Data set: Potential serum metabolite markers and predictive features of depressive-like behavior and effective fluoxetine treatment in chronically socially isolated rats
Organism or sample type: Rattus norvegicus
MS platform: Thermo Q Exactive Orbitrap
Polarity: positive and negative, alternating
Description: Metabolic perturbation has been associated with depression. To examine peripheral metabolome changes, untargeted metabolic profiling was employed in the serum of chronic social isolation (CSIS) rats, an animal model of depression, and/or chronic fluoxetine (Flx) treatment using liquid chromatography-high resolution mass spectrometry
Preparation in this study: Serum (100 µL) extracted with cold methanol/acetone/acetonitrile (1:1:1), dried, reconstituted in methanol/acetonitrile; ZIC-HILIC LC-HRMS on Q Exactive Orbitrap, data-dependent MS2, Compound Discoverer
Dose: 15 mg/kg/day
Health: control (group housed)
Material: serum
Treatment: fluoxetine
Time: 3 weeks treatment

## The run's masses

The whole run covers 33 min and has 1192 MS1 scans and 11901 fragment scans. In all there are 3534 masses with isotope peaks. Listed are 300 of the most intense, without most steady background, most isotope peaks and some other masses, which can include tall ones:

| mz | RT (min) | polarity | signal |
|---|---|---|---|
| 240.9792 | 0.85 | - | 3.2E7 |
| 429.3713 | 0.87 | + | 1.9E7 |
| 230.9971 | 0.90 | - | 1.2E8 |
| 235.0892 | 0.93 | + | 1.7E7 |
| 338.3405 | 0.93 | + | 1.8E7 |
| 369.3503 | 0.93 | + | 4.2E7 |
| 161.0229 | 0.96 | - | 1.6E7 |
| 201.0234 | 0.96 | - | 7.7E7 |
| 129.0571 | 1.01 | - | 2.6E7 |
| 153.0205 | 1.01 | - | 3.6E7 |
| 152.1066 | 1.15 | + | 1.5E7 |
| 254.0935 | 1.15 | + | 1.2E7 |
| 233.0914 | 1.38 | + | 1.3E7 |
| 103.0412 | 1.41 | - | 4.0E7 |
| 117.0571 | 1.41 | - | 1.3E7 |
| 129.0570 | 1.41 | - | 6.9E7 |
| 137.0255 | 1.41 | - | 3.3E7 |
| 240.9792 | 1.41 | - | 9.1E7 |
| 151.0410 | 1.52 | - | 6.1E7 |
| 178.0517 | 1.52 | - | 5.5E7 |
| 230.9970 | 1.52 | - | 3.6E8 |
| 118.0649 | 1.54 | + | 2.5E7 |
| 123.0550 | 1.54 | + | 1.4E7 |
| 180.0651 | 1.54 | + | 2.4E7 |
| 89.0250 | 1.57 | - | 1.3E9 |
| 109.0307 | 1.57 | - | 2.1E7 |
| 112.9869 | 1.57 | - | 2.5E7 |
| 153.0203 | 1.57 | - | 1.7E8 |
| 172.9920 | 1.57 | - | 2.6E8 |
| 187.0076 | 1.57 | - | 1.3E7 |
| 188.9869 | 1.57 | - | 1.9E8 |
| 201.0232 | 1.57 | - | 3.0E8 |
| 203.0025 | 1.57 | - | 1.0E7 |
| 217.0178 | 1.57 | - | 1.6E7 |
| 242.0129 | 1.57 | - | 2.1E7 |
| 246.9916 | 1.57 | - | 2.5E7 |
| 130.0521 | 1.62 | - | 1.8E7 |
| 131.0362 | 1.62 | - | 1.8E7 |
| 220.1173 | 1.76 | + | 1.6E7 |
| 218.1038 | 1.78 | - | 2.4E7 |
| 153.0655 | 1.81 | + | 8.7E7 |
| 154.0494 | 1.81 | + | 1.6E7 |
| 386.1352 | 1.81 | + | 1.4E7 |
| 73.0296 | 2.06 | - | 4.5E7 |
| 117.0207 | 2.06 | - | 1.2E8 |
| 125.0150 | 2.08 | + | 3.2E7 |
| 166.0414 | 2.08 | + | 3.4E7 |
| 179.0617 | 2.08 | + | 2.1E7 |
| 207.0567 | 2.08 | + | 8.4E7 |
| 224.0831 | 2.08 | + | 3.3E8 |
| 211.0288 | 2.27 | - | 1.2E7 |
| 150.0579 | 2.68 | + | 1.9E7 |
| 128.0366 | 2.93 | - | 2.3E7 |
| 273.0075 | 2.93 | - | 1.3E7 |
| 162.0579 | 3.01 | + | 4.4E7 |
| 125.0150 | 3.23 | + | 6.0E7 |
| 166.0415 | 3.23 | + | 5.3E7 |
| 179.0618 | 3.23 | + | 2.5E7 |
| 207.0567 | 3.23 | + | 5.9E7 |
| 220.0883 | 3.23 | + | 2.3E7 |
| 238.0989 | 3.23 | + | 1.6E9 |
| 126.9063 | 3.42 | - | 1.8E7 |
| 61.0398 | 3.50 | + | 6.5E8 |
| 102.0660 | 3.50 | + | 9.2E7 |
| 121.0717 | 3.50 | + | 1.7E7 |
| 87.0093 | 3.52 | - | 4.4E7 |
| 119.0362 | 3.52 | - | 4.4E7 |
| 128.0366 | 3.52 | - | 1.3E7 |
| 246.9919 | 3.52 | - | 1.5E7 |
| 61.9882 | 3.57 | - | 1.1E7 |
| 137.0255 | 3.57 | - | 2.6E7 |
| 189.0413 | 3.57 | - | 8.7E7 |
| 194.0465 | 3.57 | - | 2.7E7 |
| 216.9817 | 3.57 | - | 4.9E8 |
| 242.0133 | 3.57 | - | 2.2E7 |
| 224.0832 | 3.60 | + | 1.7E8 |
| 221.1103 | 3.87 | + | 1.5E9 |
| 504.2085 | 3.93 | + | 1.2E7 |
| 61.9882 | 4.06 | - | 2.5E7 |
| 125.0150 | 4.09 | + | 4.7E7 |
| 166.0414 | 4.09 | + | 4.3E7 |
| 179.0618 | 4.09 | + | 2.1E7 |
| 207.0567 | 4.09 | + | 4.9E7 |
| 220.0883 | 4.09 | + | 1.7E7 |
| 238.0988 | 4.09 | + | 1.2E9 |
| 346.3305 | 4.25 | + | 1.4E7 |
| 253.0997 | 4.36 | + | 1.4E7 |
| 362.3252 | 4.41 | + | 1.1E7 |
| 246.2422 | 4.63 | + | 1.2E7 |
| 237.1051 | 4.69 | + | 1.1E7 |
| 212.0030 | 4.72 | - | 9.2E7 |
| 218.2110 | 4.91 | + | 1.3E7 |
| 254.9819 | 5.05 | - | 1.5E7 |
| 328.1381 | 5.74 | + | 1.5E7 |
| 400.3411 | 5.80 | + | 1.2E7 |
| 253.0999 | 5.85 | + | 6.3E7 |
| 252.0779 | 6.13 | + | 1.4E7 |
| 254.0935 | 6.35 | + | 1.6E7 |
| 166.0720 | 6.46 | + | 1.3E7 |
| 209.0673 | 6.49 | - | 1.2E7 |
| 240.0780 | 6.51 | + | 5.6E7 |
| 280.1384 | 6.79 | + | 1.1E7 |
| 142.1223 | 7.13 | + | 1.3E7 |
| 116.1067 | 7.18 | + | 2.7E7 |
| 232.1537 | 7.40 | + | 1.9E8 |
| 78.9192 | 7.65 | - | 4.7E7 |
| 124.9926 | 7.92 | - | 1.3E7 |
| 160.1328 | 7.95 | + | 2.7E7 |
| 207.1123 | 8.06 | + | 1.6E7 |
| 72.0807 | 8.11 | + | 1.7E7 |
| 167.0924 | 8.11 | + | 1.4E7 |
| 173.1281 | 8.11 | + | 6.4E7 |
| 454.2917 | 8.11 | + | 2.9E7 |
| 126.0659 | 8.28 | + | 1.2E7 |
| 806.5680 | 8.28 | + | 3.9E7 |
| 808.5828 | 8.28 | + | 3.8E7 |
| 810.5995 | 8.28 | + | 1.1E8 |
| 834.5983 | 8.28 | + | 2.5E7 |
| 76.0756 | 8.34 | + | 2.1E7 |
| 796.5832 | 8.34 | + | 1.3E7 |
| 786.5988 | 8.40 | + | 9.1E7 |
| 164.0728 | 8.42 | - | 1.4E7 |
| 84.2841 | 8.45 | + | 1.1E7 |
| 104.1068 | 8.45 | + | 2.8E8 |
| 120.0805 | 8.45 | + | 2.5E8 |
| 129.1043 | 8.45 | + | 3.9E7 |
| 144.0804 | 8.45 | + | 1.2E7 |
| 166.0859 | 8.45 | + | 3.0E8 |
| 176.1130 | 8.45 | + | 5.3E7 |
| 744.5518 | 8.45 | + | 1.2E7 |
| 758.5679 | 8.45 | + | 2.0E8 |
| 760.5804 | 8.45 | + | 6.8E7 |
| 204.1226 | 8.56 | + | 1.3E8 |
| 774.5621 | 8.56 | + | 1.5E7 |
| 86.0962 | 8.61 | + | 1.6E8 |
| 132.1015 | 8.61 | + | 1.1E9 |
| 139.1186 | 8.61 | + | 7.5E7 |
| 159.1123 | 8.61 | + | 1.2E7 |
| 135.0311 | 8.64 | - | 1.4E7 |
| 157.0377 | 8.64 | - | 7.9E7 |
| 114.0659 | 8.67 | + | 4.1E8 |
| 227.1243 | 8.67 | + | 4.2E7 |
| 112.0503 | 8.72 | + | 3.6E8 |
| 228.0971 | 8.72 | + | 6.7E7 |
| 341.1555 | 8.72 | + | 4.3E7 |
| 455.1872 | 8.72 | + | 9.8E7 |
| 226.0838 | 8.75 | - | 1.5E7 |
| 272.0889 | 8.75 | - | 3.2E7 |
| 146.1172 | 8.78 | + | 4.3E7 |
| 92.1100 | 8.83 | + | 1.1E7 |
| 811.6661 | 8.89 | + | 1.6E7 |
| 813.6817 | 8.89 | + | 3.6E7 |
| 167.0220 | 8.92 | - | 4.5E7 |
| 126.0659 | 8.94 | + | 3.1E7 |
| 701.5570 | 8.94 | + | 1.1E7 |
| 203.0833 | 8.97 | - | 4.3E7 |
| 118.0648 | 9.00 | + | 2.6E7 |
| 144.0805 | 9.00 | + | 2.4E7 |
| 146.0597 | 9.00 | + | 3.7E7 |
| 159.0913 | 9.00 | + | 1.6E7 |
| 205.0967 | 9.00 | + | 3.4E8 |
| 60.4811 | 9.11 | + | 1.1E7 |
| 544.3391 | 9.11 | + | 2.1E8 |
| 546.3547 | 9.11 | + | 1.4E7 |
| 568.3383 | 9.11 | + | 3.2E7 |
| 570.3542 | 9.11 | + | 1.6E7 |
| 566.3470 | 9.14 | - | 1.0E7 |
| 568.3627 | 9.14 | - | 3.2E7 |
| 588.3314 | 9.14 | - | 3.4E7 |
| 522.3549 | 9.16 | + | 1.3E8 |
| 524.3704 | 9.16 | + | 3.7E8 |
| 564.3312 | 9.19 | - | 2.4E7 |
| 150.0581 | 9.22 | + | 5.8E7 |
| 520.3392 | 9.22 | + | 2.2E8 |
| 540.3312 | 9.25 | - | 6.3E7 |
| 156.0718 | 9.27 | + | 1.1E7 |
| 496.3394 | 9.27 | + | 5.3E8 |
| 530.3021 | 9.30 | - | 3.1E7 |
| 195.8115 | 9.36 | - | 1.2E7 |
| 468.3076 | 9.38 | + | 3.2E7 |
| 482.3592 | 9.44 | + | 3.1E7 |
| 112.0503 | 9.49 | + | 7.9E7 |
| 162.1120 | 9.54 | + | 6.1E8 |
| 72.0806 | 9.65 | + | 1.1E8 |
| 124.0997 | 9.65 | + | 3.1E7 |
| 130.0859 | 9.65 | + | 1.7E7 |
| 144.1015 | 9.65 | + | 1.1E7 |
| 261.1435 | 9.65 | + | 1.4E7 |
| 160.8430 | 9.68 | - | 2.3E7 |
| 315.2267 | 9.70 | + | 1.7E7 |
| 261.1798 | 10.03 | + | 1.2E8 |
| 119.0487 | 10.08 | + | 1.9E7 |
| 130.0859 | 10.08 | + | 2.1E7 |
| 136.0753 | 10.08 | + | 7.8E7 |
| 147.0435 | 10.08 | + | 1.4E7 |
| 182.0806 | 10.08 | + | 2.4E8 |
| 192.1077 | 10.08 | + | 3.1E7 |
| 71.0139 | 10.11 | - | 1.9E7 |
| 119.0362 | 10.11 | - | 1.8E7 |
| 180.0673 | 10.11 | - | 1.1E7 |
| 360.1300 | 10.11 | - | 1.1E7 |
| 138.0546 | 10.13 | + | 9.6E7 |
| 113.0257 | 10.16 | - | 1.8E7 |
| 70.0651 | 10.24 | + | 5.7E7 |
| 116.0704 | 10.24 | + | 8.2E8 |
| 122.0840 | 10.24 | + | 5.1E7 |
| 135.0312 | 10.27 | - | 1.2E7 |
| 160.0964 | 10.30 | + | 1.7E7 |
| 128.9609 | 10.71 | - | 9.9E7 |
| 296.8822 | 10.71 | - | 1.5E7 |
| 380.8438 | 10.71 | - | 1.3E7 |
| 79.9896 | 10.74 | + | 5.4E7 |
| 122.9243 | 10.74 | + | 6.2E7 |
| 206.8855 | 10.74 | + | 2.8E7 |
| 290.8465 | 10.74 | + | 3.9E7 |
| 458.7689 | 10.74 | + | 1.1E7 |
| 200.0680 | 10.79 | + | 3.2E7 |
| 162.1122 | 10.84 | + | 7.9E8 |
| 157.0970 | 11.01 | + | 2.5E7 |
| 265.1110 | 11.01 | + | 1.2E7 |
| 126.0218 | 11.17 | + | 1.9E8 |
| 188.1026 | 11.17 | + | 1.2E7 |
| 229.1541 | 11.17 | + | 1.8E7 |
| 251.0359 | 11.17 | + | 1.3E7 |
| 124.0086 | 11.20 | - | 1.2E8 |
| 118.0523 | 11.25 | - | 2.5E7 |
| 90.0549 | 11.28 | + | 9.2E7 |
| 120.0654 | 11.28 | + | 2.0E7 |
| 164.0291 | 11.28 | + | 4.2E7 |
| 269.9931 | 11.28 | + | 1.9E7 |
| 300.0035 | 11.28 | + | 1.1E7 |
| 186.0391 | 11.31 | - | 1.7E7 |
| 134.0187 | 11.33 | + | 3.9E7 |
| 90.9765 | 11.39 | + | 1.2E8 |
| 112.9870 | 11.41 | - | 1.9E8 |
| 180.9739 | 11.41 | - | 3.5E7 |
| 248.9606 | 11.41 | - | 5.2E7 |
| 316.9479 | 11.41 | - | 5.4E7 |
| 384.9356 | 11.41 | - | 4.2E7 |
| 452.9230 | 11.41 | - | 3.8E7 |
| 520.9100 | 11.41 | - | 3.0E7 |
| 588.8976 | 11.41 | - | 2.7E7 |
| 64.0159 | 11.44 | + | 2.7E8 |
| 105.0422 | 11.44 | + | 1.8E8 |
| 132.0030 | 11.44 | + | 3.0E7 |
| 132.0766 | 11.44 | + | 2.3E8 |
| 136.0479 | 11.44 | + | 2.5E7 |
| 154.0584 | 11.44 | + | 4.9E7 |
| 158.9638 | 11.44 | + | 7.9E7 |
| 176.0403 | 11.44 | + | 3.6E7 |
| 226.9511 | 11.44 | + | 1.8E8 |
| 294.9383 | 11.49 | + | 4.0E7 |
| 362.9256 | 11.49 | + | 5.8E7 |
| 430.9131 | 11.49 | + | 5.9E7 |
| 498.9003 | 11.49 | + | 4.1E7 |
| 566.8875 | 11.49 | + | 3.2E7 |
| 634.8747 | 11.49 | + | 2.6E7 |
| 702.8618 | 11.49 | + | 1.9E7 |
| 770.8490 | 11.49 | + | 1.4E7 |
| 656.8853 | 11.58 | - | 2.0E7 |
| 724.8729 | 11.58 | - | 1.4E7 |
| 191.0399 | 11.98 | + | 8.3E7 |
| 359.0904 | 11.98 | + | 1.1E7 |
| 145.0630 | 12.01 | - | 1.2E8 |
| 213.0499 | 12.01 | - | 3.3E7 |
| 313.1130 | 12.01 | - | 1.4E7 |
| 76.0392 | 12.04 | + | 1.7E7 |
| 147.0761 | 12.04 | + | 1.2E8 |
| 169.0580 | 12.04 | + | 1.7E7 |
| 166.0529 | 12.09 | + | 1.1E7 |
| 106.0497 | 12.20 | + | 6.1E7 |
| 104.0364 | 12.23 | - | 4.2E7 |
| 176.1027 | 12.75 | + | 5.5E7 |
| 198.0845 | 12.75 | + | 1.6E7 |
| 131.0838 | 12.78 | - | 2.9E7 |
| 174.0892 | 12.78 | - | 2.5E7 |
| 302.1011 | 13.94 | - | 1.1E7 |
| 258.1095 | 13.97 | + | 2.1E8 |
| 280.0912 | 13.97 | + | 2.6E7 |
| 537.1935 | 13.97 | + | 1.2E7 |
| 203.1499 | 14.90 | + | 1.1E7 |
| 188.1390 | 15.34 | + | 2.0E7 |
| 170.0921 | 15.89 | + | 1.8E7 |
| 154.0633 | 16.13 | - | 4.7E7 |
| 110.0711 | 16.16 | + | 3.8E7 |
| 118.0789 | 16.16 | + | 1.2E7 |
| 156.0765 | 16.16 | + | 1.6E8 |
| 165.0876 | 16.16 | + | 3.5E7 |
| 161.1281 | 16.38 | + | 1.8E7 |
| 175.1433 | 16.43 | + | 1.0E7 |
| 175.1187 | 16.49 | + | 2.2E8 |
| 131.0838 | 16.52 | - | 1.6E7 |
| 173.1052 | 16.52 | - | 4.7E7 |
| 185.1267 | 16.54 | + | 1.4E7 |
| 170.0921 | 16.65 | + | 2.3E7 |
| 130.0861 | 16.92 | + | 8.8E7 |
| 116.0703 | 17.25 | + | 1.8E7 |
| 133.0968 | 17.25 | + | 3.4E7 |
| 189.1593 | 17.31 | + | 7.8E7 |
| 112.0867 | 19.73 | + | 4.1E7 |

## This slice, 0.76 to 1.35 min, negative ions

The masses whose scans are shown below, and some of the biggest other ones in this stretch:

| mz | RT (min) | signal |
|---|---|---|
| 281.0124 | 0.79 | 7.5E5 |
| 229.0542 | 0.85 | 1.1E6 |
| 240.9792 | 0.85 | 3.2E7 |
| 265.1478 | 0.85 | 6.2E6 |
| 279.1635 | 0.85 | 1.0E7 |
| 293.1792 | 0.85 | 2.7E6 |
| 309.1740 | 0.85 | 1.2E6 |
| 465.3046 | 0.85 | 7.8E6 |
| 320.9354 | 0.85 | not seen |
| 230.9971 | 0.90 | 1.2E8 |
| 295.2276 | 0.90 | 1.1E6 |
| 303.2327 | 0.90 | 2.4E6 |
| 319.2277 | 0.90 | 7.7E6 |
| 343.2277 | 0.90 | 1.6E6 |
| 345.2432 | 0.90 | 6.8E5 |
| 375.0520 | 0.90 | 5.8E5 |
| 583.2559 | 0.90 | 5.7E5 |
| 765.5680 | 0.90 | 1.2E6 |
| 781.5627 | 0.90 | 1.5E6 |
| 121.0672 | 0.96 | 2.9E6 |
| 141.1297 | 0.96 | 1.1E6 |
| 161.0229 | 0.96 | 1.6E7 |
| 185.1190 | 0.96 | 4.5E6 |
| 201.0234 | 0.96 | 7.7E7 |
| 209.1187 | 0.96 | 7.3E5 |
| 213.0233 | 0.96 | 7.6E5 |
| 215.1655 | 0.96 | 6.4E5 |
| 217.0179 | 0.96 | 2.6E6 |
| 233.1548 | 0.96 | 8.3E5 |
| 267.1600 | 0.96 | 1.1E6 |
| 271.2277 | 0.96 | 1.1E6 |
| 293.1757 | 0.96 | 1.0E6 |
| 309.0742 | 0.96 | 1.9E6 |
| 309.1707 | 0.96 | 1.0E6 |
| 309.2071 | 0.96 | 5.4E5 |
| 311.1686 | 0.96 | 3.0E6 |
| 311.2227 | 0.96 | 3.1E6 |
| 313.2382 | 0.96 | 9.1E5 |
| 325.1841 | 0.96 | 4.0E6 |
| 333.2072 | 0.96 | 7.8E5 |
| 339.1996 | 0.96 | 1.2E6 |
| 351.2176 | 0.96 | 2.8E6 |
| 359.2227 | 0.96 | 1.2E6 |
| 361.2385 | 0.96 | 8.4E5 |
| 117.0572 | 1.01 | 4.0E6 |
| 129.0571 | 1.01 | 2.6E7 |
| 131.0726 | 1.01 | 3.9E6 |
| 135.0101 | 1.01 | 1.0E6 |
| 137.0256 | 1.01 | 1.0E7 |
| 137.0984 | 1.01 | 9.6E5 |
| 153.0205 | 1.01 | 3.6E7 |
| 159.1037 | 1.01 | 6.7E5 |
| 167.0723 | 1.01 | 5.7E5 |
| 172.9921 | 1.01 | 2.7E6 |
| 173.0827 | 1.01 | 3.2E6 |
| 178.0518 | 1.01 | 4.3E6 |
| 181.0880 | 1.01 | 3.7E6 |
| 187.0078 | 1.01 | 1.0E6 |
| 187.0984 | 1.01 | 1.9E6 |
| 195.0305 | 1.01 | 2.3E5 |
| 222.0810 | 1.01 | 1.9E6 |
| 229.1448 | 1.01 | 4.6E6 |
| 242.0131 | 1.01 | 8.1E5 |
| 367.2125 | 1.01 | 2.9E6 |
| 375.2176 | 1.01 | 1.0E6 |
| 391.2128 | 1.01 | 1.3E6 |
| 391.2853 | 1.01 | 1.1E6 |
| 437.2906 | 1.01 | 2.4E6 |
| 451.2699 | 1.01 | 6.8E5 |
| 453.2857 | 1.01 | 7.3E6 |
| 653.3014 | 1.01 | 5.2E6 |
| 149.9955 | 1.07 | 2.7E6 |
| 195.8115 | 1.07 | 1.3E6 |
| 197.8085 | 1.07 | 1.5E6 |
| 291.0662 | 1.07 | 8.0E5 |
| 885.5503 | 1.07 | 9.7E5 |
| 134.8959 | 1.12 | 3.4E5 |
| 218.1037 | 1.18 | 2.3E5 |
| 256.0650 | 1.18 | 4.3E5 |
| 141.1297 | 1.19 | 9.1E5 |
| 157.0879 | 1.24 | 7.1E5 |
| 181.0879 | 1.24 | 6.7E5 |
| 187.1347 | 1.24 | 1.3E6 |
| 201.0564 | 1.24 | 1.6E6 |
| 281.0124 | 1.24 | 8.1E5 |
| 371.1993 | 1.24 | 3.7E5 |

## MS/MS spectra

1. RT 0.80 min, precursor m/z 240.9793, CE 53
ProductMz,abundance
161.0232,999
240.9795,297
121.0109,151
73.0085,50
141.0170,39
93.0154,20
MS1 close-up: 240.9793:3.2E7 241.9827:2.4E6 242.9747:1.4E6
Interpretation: Neutral losses: SO3 to 161.0232. Ion C7H4F3O4S-, likely [M-H]- of C7H5F3O4S; structure open. Class: Organic sulfuric acids and derivatives.

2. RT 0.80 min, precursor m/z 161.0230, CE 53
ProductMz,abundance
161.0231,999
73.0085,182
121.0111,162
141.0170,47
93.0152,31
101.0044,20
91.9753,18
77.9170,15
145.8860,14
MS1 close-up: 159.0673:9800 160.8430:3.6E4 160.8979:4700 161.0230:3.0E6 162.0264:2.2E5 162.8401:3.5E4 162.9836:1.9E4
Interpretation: Composition C7H4F3O-; not identified further.

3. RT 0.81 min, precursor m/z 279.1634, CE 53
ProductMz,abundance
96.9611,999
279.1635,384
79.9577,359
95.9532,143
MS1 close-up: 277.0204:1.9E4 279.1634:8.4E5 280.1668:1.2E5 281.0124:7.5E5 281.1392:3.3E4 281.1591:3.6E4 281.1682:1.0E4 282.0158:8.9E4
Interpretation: Probably not a sample metabolite as such: calcium adduct ion, CaC15H27O2-.

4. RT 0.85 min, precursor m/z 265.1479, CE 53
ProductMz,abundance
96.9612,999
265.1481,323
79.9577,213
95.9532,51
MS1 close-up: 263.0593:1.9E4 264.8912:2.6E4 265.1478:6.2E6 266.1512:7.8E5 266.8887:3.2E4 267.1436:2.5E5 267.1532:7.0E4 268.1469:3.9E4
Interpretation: [M-H]- of C12H26O4S; a weak lead is Dodecyl sulfate, CCCCCCCCCCCCOS(=O)(=O)O or something close to it. Class: Organic sulfuric acids and derivatives.

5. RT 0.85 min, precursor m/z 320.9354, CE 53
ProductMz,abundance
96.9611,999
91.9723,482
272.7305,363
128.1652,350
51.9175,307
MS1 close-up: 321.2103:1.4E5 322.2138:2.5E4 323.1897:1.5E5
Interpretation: Likely inorganic or metal-containing ion.

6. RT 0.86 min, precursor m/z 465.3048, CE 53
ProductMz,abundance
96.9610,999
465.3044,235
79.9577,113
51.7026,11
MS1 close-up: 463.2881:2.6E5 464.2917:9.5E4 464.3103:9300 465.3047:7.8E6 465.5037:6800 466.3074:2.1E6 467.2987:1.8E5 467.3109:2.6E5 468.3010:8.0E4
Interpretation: [M-H]- of C27H46O4S; probably cholesterol sulfate, CC(C)CCCC(C)C1CCC2C3CC=C4CC(OS(=O)(=O)O)CCC4(C)C3CCC12C or a near isomer.
Possible structures for C27H46O4S [M-H]- (probability): 0.32 cholesterol sulfate, CC(C)CCCC(C)C1CCC2C3CC=C4CC(OS(=O)(=O)O)CCC4(C)C3CCC12C; 0.68 something else

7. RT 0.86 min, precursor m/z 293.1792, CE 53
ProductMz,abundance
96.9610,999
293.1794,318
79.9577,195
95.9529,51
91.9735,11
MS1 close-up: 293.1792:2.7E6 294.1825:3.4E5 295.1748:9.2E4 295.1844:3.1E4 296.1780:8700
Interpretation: Ion C14H29O4S-, likely [M-H]- of C14H30O4S; structure open.

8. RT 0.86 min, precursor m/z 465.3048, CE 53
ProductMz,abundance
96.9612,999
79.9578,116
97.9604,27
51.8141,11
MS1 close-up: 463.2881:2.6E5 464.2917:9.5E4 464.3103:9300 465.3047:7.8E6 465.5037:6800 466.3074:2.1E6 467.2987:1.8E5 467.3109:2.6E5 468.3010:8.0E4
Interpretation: [M-H]- of C27H46O4S; best candidate, uncertain: cholesterol sulfate, CC(C)CCCC(C)C1CCC2C3CC=C4CC(OS(=O)(=O)O)CCC4(C)C3CCC12C.
Possible structures for C27H46O4S [M-H]- (probability): 0.52 cholesterol sulfate, CC(C)CCCC(C)C1CCC2C3CC=C4CC(OS(=O)(=O)O)CCC4(C)C3CCC12C; 0.48 something else

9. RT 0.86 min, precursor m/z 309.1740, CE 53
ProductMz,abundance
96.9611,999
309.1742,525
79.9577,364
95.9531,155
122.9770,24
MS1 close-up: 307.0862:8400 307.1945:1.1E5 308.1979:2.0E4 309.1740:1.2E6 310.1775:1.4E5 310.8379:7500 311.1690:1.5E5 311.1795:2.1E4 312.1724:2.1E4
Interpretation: [M-H]- of C14H30O5S; a weak lead is C12-ae1s (tentative), CCCCCCCCCCCCOCCOS(=O)(=O)O or something close to it.

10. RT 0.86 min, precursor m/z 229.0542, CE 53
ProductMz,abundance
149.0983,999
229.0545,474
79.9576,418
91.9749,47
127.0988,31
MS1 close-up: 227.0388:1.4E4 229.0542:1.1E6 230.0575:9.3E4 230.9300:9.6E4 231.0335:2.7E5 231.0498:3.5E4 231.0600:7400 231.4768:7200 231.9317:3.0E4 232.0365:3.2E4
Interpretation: Ion C10H13O4S-, likely [M-H]- of C10H14O4S; structure open. Class: Organic sulfuric acids and derivatives.
Possible structures for C10H14O4S [M-H]- (probability): 0.07 thymol sulfate, Cc1ccc(C(C)C)c(OS(=O)(=O)O)c1; 0.03 (4-tert-butylphenyl) hydrogen sulfate, CC(C)(C)c1ccc(OS(=O)(=O)O)cc1 (in silico); 0.90 something else

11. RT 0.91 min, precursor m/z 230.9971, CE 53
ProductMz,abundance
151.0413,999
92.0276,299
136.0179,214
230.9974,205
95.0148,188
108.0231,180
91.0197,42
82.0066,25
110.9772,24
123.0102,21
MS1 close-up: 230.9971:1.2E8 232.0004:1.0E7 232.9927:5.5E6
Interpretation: Neutral losses: SO3 to 151.0413. Ion formula probably C8H7O6S-.
Possible structures for C8H8O6S [M-H]- (probability): 0.19 methyl-4-hydroxybenzoate O-sulfate, COC(=O)c1ccc(OS(=O)(=O)O)cc1; 0.04 Vanillin-4-sulfate, COc1cc(C=O)ccc1OS(=O)(=O)O; 0.77 something else

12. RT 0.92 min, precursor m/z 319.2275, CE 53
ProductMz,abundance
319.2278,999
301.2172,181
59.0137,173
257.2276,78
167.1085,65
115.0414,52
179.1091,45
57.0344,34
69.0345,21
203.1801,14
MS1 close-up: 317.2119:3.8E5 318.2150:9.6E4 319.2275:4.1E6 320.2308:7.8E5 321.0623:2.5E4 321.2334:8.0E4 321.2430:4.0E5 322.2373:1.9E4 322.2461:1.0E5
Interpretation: Tentatively the lipid FA 20:4;O (C20H32O3, [M-H]-).

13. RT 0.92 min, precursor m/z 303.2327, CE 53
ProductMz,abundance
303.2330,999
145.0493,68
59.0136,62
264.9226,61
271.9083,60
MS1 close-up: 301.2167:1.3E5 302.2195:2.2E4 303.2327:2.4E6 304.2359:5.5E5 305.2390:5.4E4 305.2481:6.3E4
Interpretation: Ion formula probably C20H31O2-.

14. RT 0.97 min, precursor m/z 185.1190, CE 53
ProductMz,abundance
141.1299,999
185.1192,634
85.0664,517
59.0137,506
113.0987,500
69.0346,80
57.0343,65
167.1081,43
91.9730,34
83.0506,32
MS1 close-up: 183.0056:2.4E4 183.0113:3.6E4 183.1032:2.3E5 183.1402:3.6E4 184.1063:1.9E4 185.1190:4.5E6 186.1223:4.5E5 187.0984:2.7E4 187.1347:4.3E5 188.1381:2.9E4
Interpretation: Neutral losses: CO2 to 141.1299. No confident formula. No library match.

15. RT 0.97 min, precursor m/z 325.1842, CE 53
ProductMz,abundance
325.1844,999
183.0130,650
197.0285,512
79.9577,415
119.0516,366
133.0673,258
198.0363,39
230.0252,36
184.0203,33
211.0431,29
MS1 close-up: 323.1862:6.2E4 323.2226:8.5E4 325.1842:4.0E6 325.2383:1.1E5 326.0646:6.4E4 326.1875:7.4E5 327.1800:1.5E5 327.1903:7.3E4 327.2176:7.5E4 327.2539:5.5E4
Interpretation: Ion C18H29O3S-, likely [M-H]- of C18H30O3S; structure open. Class: Benzene and substituted derivatives.
Possible structures for C18H30O3S [M-H]- (probability): 0.13 4-dodecan-3-ylbenzenesulfonic acid, CCCCCCCCCC(CC)c1ccc(S(=O)(=O)O)cc1; 0.87 something else

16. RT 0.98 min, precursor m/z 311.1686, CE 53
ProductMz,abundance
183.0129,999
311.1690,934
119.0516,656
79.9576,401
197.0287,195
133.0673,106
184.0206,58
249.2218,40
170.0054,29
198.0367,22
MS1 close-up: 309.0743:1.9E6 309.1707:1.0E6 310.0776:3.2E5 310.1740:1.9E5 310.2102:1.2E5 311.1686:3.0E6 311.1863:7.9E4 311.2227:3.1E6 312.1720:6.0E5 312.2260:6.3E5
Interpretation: Ion C17H27O3S-, likely [M-H]- of C17H28O3S; structure open.
Possible structures for C17H28O3S [M-H]- (probability): 0.13 4-undecan-3-ylbenzenesulfonic acid, CCCCCCCCC(CC)c1ccc(S(=O)(=O)O)cc1; 0.11 4-undecan-6-ylbenzenesulfonic acid, CCCCCC(CCCCC)c1ccc(S(=O)(=O)O)cc1; 0.07 C11-LAS, CCCCCCC(CCCC)c1ccc(S(=O)(=O)O)cc1; 0.07 4-undecan-2-ylbenzenesulfonic acid, CCCCCCCCCC(C)c1ccc(S(=O)(=O)O)cc1; 0.62 something else

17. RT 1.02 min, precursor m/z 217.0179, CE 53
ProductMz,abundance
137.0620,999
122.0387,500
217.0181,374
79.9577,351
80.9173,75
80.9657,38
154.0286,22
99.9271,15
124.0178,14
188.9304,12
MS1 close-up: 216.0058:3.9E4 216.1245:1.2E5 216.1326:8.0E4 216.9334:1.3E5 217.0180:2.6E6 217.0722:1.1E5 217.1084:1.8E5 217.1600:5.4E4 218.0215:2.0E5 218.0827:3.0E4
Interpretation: Neutral losses: SO3 to 137.0620. Ion C8H9O5S-, likely [M-H]- of C8H10O5S; structure open. Class: Organic sulfuric acids and derivatives.
Possible structures for C8H10O5S [M-H]- (probability): 0.22 2-methoxy-4-methylphenol sulfate, COc1cc(C)ccc1OS(=O)(=O)O; 0.78 something else

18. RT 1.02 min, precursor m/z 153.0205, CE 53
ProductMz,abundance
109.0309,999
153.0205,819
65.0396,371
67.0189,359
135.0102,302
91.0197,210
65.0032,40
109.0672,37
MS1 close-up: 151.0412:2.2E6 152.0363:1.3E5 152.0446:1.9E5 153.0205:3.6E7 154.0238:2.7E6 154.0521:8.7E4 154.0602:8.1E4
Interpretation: Neutral losses: H2O to 135.0102, CO2 to 109.0309. Ion C7H5O4-, likely [M-H]- of C7H6O4; structure open.
Possible structures for C7H6O4 [M-H]- (probability): 0.13 3,5-dihydroxybenzoic acid, O=C(O)c1cc(O)cc(O)c1; 0.08 2,4-Dihydroxybenzoic acid, O=C(O)c1ccc(O)cc1O; 0.07 2,6-Dihydroxybenzoic acid, O=C(O)c1c(O)cccc1O; 0.72 something else

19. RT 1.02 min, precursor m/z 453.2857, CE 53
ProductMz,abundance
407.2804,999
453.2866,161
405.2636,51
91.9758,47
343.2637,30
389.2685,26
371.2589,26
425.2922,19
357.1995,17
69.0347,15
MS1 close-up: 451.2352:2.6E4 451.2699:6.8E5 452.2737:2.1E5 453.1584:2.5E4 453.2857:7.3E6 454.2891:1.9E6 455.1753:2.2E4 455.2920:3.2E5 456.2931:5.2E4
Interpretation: Composition C25H41O7-; not identified further.

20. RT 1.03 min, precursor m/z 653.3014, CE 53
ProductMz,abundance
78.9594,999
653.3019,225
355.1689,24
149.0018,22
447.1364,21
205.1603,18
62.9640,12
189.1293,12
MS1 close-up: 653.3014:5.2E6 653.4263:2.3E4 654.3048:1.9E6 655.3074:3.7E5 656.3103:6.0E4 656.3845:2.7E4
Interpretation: Ion formula probably C33H51O9P2-.

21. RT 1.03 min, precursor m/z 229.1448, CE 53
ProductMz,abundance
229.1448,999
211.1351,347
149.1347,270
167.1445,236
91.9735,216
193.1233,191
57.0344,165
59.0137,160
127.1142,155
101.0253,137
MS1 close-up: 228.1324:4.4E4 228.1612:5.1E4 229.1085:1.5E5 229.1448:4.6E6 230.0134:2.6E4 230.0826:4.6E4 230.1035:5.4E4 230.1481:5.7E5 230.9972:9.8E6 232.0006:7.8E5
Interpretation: Composition C12H21O4-; not identified further.

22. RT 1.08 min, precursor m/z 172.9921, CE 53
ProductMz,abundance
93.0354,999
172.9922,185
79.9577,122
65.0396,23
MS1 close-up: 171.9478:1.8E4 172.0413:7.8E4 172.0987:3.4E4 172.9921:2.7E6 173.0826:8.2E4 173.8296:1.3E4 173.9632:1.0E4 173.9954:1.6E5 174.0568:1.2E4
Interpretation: Neutral losses: SO3 to 93.0354. Ion C6H5O4S-, likely [M-H]- of C6H6O4S; structure open.
Possible structures for C6H6O4S [M-H]- (probability): 0.20 O-phenolsulfonic acid, O=S(=O)(O)c1ccccc1O; 0.18 Phenylsulfate, O=S(=O)(O)Oc1ccccc1; 0.09 Phenolsulfonic acid, O=S(=O)(O)c1ccc(O)cc1; 0.09 m-Phenolsulfonic acid, O=S(=O)(O)c1cccc(O)c1; 0.08 4-oxocyclohexa-1,5-diene-1-sulfonic acid, O=C1C=CC(S(=O)(=O)O)=CC1; 0.36 something else

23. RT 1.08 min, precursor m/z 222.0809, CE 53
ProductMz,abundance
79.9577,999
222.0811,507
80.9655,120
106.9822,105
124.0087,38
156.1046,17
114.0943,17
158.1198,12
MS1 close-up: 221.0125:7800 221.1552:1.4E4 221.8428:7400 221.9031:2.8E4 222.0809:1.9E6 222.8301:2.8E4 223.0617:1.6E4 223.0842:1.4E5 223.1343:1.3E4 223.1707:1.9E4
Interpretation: Likely inorganic or metal-containing ion.

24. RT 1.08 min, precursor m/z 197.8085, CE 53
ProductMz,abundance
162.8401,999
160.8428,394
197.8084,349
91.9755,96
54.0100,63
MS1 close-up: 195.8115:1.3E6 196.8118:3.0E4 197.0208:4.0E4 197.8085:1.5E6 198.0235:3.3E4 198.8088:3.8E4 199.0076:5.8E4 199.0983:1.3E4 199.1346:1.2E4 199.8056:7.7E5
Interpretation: Likely inorganic or metal-containing ion. A better scan would help confirm this.

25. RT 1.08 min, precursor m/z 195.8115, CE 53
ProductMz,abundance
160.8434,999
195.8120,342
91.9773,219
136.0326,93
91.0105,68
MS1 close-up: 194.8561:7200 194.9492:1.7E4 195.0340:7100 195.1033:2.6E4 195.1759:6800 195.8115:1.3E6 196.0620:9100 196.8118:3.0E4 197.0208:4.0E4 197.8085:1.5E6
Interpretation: Likely inorganic or metal-containing ion.

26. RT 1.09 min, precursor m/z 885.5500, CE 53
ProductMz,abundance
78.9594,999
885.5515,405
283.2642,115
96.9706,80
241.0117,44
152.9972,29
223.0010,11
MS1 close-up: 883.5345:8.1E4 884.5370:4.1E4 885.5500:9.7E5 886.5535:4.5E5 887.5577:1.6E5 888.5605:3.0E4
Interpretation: Probably PI 38:4, C47H83O13P, as [M-H]-.

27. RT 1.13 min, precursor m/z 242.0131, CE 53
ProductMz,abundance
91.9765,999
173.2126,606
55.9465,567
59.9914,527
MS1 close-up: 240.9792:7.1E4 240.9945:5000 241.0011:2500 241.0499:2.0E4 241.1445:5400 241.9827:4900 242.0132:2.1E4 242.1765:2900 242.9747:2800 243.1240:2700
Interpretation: Ion formula probably C9H8NO5S-. A better scan would help confirm this.

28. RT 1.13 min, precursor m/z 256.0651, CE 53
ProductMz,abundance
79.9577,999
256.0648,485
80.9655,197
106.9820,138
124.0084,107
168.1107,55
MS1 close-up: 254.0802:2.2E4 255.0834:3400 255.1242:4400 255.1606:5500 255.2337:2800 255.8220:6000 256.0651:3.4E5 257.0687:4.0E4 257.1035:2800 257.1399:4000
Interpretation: Probably not a sample metabolite as such: calcium adduct ion, CaC13H14NO2-.

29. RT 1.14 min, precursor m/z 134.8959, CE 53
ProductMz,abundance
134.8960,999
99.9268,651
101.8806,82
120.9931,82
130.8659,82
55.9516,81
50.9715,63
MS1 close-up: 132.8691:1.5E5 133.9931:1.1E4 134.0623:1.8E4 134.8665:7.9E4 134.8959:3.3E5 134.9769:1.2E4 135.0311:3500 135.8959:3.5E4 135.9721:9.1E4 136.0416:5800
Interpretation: Likely inorganic or metal-containing ion.

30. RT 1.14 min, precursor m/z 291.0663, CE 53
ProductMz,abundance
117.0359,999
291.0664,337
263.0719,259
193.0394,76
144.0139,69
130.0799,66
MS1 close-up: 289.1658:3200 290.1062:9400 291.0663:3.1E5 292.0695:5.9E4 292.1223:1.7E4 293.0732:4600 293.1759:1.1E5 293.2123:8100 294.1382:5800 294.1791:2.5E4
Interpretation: Polyporic acid, O=C1C(O)=C(c2ccccc2)C(=O)C(O)=C1c1ccccc1; C18H12O4, [M-H]-. No standard was run.
Possible structures for C18H12O4 [M-H]- (probability): 0.95 Polyporic acid, O=C1C(O)=C(c2ccccc2)C(=O)C(O)=C1c1ccccc1; 0.05 something else

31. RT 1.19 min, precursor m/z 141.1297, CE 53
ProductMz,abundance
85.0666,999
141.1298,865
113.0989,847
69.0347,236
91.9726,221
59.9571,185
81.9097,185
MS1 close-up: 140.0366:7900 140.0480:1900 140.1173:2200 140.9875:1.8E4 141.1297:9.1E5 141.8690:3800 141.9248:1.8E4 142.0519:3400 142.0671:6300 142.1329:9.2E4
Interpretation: Neutral losses: C2H4 to 113.0989, C4H8 to 85.0666. No confident formula. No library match.

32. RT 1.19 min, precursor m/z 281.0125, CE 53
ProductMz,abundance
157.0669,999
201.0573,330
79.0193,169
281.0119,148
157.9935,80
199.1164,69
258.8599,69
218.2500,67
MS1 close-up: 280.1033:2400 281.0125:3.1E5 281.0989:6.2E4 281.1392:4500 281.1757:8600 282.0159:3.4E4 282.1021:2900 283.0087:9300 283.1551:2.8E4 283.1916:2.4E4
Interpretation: Neutral losses: SO3 to 201.0573. Ion formula probably C12H9O6S-.

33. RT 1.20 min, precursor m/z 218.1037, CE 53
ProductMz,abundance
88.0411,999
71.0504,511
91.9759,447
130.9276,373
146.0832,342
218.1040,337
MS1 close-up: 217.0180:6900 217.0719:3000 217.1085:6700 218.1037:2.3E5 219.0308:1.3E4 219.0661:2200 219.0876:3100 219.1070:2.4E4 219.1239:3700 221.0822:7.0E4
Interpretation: Ion C9H16NO5-, likely [M-H]- of C9H17NO5; structure open.
Possible structures for C9H17NO5 [M-H]- (probability): 0.16 pantothenic acid, CC(C)(CO)C(O)C(=O)NCCC(=O)O; 0.84 something else

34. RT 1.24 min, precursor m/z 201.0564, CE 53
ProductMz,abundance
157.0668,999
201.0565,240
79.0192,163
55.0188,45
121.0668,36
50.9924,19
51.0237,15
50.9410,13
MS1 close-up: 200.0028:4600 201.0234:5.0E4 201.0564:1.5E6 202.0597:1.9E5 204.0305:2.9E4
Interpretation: Neutral losses: CO2 to 157.0668. No confident formula. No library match.

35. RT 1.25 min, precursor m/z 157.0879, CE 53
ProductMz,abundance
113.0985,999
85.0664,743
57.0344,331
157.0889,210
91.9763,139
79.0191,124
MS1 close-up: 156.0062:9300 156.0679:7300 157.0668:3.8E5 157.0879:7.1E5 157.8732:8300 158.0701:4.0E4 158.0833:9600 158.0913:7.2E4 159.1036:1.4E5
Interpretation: Neutral losses: CO2 to 113.0985. Ion formula probably C8H13O3-.
Possible structures for C8H14O3 [M-H]- (probability): 0.09 3-Oxooctanoic acid, CCCCCC(=O)CC(=O)O; 0.04 3-Oxovalproic acid, CCCC(C(=O)O)C(=O)CC; 0.87 something else

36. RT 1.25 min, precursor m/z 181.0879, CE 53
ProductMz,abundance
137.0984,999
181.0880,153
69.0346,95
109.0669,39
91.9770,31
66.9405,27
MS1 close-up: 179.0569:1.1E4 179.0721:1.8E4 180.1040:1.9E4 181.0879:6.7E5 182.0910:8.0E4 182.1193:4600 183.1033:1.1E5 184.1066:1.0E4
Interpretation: Neutral losses: CO2 to 137.0984. No confident formula. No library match.

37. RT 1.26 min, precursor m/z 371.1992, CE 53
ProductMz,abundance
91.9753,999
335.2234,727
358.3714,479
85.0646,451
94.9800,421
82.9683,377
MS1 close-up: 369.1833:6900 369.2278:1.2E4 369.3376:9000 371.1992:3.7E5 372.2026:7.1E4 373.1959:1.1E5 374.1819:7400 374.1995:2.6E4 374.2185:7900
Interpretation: Neutral losses: HCl to 335.2234. Ion formula probably C20H32ClO4-. A better scan would help confirm this. Some main peaks are unassigned, so the spectrum may be mixed.

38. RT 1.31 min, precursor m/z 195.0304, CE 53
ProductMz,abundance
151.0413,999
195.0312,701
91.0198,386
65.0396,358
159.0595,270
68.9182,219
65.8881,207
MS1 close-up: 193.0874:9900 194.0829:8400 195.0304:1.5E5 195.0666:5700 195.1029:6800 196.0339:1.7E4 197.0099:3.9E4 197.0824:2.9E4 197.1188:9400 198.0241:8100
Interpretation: Neutral losses: CO2 to 151.0413. Ion C9H7O5-, likely [M-H]- of C9H8O5; structure open.
Possible structures for C9H8O5 [M-H]- (probability): 0.15 (3-carboxyoxyphenyl) acetate, CC(=O)Oc1cccc(OC(=O)O)c1; 0.85 something else

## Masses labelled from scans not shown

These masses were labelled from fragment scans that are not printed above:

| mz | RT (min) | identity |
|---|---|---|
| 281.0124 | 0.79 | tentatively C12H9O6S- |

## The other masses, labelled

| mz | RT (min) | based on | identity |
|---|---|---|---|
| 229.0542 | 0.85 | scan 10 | probably C10H14O4S [M-H]- |
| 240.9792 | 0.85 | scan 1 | probably C7H5F3O4S [M-H]- |
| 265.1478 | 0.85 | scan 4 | tentatively Dodecyl sulfate or an isomer, C12H26O4S [M-H]-, usually a lab contaminant |
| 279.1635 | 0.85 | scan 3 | probably a calcium adduct ion |
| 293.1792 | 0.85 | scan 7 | probably C14H30O4S [M-H]- |
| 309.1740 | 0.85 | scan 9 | tentatively C12-ae1s (tentative) or an isomer, C14H30O5S [M-H]-, usually a lab contaminant |
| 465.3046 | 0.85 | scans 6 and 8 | likely cholesterol sulfate or an isomer, C27H46O4S [M-H]- |
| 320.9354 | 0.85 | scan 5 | probably an inorganic or metal-containing ion (not in the survey scan, so doubtful) |
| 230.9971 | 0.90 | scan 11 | tentatively C8H7O6S- |
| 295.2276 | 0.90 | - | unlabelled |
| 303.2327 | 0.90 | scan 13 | tentatively C20H31O2- |
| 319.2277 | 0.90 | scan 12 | tentatively FA 20:4;O, C20H32O3 [M-H]- |
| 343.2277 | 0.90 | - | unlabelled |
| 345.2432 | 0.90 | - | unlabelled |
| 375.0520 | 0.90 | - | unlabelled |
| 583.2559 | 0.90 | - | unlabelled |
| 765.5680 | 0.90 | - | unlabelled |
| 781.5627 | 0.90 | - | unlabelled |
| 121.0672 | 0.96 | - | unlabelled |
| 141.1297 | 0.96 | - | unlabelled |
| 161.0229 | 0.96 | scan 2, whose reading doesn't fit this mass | unlabelled |
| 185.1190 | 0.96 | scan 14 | unlabelled |
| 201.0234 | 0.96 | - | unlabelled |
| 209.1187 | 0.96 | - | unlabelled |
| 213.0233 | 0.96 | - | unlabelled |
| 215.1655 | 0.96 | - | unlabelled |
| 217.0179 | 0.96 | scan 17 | probably C8H10O5S [M-H]- |
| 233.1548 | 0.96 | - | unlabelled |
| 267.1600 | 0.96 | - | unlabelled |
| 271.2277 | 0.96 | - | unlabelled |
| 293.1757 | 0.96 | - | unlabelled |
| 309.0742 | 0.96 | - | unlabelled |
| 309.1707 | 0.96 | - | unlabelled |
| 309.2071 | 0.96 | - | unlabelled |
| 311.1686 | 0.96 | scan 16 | probably C17H28O3S [M-H]- |
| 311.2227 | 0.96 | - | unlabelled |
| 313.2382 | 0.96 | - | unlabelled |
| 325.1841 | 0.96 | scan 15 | probably C18H30O3S [M-H]- |
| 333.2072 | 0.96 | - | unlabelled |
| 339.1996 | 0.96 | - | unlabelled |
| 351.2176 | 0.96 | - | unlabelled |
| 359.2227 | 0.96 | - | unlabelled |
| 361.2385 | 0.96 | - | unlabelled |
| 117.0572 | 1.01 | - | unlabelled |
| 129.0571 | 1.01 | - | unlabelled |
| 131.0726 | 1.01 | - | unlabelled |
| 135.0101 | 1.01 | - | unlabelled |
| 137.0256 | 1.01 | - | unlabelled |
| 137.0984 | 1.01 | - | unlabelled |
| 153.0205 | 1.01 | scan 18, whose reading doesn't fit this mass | unlabelled |
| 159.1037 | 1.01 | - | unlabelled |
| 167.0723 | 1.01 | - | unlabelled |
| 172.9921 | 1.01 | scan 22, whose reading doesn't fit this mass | unlabelled |
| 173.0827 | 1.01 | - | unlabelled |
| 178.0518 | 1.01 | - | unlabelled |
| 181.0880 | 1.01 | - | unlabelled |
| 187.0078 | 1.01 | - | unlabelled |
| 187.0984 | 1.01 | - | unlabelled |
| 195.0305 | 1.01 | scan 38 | probably C9H8O5 [M-H]- |
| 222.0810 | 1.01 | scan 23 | probably an inorganic or metal-containing ion |
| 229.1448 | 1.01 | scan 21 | C12H21O4- |
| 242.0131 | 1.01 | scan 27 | tentatively C9H8NO5S- |
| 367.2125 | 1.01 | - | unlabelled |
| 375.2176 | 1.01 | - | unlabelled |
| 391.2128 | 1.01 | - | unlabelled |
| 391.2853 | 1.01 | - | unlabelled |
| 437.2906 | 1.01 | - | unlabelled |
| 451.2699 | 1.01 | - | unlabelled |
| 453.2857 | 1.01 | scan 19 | C25H41O7- |
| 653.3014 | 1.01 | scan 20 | tentatively C33H51O9P2- |
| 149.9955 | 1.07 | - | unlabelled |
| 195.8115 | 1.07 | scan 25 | probably an inorganic or metal-containing ion |
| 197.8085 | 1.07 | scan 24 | probably an inorganic or metal-containing ion |
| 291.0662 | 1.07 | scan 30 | Polyporic acid, C18H12O4 [M-H]- |
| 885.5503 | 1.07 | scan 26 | likely PI 38:4, C47H83O13P [M-H]- |
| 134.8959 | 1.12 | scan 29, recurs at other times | probably an inorganic or metal-containing ion (perhaps background, or a peak's tail) |
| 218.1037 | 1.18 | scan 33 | probably C9H17NO5 [M-H]- |
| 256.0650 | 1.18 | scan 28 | probably a calcium adduct ion |
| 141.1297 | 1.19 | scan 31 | unlabelled |
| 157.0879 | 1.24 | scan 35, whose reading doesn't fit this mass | unlabelled |
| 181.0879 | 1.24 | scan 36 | unlabelled |
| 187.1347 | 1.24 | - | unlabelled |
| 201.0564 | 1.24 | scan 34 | unlabelled |
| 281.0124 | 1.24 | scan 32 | tentatively C12H9O6S- |
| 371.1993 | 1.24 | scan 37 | tentatively C20H32ClO4- (the spectrum may be mixed) |